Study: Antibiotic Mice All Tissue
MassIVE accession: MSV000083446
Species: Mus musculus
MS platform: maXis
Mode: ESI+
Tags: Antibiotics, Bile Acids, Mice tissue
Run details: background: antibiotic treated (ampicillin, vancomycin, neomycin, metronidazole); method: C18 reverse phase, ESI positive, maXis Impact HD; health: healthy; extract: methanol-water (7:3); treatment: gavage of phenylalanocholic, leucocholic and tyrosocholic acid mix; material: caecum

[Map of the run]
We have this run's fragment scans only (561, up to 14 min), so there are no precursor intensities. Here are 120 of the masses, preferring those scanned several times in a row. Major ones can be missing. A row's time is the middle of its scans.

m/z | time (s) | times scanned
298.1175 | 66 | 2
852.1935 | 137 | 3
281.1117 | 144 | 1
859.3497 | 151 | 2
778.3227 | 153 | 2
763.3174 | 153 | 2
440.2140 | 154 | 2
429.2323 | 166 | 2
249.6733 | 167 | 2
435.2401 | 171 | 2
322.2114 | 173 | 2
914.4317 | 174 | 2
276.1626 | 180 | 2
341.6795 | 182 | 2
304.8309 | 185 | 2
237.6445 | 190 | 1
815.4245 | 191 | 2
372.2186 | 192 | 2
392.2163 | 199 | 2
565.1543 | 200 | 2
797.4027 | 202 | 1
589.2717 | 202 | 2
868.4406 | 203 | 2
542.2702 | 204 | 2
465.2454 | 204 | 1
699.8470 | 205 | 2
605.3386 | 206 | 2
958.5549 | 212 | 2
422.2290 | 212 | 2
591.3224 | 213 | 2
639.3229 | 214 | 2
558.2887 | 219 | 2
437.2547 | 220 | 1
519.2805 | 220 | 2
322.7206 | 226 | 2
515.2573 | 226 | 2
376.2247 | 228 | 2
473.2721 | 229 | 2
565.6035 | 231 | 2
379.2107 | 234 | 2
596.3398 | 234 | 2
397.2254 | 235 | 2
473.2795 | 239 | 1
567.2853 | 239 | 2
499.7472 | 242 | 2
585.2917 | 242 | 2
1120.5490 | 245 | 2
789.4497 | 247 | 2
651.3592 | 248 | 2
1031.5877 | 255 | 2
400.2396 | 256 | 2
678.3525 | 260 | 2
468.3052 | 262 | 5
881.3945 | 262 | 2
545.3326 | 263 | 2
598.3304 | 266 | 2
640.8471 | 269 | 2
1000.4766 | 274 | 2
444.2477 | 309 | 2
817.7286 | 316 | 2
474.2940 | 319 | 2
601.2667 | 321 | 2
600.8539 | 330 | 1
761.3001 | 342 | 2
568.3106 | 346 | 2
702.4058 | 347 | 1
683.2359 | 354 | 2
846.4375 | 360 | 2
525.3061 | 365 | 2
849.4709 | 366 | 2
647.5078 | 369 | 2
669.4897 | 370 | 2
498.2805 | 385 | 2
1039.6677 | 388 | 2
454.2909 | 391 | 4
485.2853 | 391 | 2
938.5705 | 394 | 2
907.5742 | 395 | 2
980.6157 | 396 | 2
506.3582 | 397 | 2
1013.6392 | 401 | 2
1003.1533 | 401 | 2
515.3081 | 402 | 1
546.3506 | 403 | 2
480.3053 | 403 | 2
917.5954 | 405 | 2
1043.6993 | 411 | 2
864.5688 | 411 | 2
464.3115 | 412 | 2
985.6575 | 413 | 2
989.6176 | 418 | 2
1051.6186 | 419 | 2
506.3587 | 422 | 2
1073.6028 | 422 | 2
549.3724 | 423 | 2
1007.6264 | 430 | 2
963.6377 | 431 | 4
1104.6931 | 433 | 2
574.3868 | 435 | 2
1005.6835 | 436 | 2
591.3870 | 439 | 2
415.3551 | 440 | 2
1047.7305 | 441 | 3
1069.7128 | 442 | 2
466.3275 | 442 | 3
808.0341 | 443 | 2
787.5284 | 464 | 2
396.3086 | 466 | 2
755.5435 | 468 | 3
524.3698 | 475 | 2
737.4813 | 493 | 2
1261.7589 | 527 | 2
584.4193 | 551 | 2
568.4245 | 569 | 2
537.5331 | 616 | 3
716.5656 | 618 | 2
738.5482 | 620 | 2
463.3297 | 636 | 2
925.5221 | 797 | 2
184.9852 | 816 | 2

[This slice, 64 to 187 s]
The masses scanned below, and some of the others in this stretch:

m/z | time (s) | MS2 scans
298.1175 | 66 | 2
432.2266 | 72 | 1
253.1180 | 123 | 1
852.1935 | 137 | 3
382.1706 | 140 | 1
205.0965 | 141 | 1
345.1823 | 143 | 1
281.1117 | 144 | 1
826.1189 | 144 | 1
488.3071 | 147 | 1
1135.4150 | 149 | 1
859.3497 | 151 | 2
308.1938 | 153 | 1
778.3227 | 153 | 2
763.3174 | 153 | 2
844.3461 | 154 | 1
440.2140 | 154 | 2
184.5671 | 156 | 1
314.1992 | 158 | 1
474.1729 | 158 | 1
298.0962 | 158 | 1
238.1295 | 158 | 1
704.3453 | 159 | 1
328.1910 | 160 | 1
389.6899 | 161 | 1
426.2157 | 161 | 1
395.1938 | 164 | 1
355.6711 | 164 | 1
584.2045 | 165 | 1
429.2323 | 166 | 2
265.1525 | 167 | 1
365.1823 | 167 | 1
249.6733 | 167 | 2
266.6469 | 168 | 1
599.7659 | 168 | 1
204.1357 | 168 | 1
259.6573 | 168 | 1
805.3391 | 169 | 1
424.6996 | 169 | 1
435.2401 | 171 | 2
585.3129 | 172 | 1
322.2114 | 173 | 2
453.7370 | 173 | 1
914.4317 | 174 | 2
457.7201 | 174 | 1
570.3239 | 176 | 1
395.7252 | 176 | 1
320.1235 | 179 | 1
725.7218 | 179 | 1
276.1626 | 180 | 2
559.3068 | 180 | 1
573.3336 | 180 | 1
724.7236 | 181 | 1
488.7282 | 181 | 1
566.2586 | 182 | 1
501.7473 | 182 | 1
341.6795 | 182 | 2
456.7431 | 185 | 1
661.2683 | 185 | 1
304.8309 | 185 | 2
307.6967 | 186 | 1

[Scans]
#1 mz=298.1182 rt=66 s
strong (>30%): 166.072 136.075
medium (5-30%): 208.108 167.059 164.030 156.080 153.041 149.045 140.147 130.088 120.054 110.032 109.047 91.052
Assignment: By mass alone: 156.080 C11H10N+.

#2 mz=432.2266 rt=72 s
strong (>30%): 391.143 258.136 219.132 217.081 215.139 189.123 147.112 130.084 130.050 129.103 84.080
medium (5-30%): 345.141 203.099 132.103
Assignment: By mass alone: 147.112 C6H15N2O2+, 130.050 C5H8NO3+, 129.103 C6H13N2O+, 84.080 C5H10N+.

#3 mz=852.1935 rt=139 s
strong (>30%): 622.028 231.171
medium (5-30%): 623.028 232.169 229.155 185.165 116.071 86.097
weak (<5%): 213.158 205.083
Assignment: By mass alone: 116.071 C5H10NO2+, 86.097 C5H12N+.

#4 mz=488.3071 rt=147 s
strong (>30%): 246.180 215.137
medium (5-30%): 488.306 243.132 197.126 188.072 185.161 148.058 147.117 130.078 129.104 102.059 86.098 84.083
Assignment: Ion C22H42N5O7+, likely [M+H]+ of C22H41N5O7; structure open. This scan alone may not settle the call. Confidence 0.84.
Fragment ions:
488.306 precursor
246.180 C11H24N3O3+
243.132 C9H17N5O3+•
197.126 C8H15N5O+•
147.117 C11H15+
130.078 C10H10+•
Chance of each structure for C22H41N5O7 [M+H]+:
CC(C)CC(NC(=O)C(N)CCC(=O)O)C(=O)NC(C(=O)NC(CCCCN)C(=O)O)C(C)C (in silico), p=0.07
CCC(C)C(NC(=O)C(N)CCC(=O)O)C(=O)NC(C(=O)NC(CCCCN)C(=O)O)C(C)C (in silico), p=0.05
none of these, p=0.88

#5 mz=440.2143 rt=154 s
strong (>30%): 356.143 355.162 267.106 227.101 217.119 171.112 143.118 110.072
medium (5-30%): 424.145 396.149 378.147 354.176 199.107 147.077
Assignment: No annotation.

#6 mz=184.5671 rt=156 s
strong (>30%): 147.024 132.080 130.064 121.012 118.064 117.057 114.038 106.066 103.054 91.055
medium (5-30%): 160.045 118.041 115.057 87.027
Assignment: Unassigned.

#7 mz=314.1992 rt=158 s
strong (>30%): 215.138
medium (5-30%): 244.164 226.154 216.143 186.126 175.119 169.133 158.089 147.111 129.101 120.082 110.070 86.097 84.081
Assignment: By mass alone: 86.097 C5H12N+, 84.081 C5H10N+.

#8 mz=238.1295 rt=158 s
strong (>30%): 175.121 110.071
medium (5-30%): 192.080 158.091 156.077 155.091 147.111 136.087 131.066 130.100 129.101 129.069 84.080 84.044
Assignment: By mass alone: 158.091 C6H12N3O2+, 136.087 C7H10N3+, 129.069 C10H9+, 110.071 C5H8N3+, 84.080 C5H10N+.

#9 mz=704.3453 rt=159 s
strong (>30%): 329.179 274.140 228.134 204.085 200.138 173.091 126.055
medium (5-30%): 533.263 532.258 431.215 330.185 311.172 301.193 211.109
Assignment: Ion C29H50N7O13+, likely [M+H]+ of C29H49N7O13; structure open. Confidence 0.87. Class: Carboxylic acids and derivatives.
Fragment ions:
533.263 C26H37N4O8+
311.172 C14H23N4O4+
228.134 C10H18N3O3+
211.109 C10H15N2O3+
173.091 C7H13N2O3+
126.055 C6H8NO2+

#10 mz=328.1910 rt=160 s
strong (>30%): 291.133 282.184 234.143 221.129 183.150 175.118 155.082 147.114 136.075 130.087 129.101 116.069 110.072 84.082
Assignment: By mass alone: 130.087 C6H12NO2+, 84.082 C5H10N+.

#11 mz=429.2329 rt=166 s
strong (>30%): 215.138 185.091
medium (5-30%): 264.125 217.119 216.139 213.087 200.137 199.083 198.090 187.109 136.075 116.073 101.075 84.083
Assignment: Tentative composition C19H33N4O7+. This scan alone may not settle the call. Confidence 0.74.
Fragment ions:
264.125 C17H16N2O+•
217.119 C9H17N2O4+
216.139 C14H18NO+
215.138 C10H19N2O3+
213.087 C9H13N2O4+
199.083 C7H11N4O3+
198.090 C11H10N4+•
185.091 C8H13N2O3+
136.075 C8H10NO+

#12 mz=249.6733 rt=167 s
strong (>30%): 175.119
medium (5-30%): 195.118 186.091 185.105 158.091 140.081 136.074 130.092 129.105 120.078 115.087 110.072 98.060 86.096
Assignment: Unknown.

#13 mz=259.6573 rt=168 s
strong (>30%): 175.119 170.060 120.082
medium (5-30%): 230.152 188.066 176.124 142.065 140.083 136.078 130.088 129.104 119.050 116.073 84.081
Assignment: Unknown.

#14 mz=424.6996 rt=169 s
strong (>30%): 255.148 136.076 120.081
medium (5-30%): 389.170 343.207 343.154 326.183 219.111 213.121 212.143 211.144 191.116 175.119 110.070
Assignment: By mass alone: 136.076 C8H10NO+, 120.081 C8H10N+.

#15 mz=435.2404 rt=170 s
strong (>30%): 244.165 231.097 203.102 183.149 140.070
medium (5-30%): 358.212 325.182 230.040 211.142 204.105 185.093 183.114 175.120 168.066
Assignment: Reads as magnesium adduct ion (MgC15H38N3O8Na+). Confidence 0.59.

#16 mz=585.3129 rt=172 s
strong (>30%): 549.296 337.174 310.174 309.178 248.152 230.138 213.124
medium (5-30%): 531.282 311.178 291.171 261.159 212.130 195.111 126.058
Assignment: Ion C27H45N4O10+, likely [M+H]+ of C27H44N4O10; structure open. This scan alone may not settle the call. Confidence 0.77.
Fragment ions:
531.282 C27H39N4O7+ (3 H2O lost)
337.174 C17H25N2O5+
291.171 C16H23N2O3+
261.159 C15H21N2O2+
248.152 C14H20N2O2+•
230.138 C11H20NO4+
213.124 C10H17N2O3+
212.130 C14H16N2+•

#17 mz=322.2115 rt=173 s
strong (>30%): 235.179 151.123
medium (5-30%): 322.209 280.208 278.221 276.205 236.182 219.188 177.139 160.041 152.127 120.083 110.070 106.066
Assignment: Ion C17H28N3O3+, likely [M+H]+ of C17H27N3O3; structure open. This scan alone may not settle the call. Confidence 0.75.
Fragment ions:
322.209 precursor
276.205 C16H26N3O+ (CH2O2 lost)
235.179 C14H23N2O+ (C3H5NO2 lost)
177.139 C11H17N2+
151.123 C9H15N2+
106.066 C7H8N+

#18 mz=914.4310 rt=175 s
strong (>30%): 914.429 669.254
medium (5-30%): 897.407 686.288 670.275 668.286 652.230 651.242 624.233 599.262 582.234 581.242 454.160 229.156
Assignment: Neutral losses: NH3 to 897.407.

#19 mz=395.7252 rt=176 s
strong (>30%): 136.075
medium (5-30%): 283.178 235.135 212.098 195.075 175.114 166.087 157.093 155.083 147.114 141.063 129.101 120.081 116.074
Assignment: By mass alone: 166.087 C9H12NO2+, 120.081 C8H10N+.

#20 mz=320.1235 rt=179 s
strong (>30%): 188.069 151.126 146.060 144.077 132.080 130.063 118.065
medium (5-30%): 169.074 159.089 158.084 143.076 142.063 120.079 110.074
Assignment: The ion is C15H18N3O5+. This scan alone may not settle the call.

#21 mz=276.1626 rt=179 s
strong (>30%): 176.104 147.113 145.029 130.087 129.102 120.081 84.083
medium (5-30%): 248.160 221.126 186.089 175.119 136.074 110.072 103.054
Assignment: Unknown.

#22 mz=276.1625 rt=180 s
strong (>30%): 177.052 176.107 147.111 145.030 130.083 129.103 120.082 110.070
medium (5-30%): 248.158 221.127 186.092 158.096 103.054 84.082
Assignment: Unknown.

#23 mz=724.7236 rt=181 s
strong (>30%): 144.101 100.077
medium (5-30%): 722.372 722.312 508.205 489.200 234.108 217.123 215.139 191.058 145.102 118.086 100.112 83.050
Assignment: By mass alone: 118.086 C5H12NO2+, 100.112 C6H14N+, 100.077 C5H10NO+.

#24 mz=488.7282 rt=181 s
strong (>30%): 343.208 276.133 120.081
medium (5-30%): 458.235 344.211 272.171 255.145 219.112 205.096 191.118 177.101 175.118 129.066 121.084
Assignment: By mass alone: 129.066 C5H9N2O2+, 120.081 C8H10N+.

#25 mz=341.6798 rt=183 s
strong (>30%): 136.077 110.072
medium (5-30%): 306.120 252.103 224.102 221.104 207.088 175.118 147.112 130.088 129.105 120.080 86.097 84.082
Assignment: By mass alone: 120.080 C8H10N+, 86.097 C5H12N+.

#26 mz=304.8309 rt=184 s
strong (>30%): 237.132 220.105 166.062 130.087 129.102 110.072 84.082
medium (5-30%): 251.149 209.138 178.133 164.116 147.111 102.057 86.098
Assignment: By mass alone: 84.082 C5H10N+.

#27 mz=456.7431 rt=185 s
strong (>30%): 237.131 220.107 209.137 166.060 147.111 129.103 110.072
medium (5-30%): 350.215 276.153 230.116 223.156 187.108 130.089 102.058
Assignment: No confident match or formula.

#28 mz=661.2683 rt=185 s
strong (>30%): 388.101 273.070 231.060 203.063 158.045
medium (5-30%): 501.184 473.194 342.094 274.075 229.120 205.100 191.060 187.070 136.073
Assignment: Tentative composition C26H41N6O14+. Confidence 0.58.
Fragment ions:
473.194 C24H29N2O8+
388.101 C16H20O11+•
342.094 C13H16N3O8+
231.060 C8H11N2O6+
191.060 C13H7N2+
187.070 C5H9N5O3+•
158.045 C6H8NO4+

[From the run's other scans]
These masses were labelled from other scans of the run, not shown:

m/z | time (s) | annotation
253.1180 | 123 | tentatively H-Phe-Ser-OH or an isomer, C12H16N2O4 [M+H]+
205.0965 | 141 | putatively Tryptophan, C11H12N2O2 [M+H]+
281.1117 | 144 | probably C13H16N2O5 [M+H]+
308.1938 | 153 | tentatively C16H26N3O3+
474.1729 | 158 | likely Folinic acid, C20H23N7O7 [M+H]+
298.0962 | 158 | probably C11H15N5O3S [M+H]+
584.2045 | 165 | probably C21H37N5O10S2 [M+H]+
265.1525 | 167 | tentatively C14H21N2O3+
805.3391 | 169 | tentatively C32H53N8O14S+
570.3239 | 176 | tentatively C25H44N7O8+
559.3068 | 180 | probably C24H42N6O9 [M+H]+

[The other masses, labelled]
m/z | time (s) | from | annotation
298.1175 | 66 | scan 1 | not assigned
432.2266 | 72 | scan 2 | not assigned
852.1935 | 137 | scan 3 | not assigned
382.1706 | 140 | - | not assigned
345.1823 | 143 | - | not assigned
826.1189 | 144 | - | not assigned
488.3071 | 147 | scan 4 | probably C22H41N5O7 [M+H]+
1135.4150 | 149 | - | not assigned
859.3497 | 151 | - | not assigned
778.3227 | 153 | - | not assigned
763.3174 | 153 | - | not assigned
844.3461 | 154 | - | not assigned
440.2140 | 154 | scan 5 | not assigned
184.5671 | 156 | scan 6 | not assigned
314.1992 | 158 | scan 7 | not assigned
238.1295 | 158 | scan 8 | not assigned
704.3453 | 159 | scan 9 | probably C29H49N7O13 [M+H]+
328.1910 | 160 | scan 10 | not assigned
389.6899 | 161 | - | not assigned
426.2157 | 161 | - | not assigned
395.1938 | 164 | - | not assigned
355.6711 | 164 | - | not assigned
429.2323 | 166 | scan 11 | tentatively C19H33N4O7+
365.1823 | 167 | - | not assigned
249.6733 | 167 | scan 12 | not assigned
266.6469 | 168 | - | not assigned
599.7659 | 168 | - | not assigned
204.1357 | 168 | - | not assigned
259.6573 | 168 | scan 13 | not assigned
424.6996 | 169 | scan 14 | not assigned
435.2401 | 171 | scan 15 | probably a magnesium adduct ion
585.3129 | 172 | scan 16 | probably C27H44N4O10 [M+H]+
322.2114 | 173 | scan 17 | probably C17H27N3O3 [M+H]+
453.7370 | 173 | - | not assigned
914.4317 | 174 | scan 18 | not assigned
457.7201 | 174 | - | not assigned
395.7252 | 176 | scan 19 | not assigned
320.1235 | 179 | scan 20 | probably C15H18N3O5+
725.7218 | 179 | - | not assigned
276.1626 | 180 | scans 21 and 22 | not assigned
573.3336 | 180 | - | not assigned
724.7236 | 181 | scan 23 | not assigned
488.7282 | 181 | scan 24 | not assigned
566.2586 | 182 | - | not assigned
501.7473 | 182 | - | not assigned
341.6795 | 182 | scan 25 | not assigned
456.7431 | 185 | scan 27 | not assigned
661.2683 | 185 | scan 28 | tentatively C26H41N6O14+
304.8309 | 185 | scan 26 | not assigned
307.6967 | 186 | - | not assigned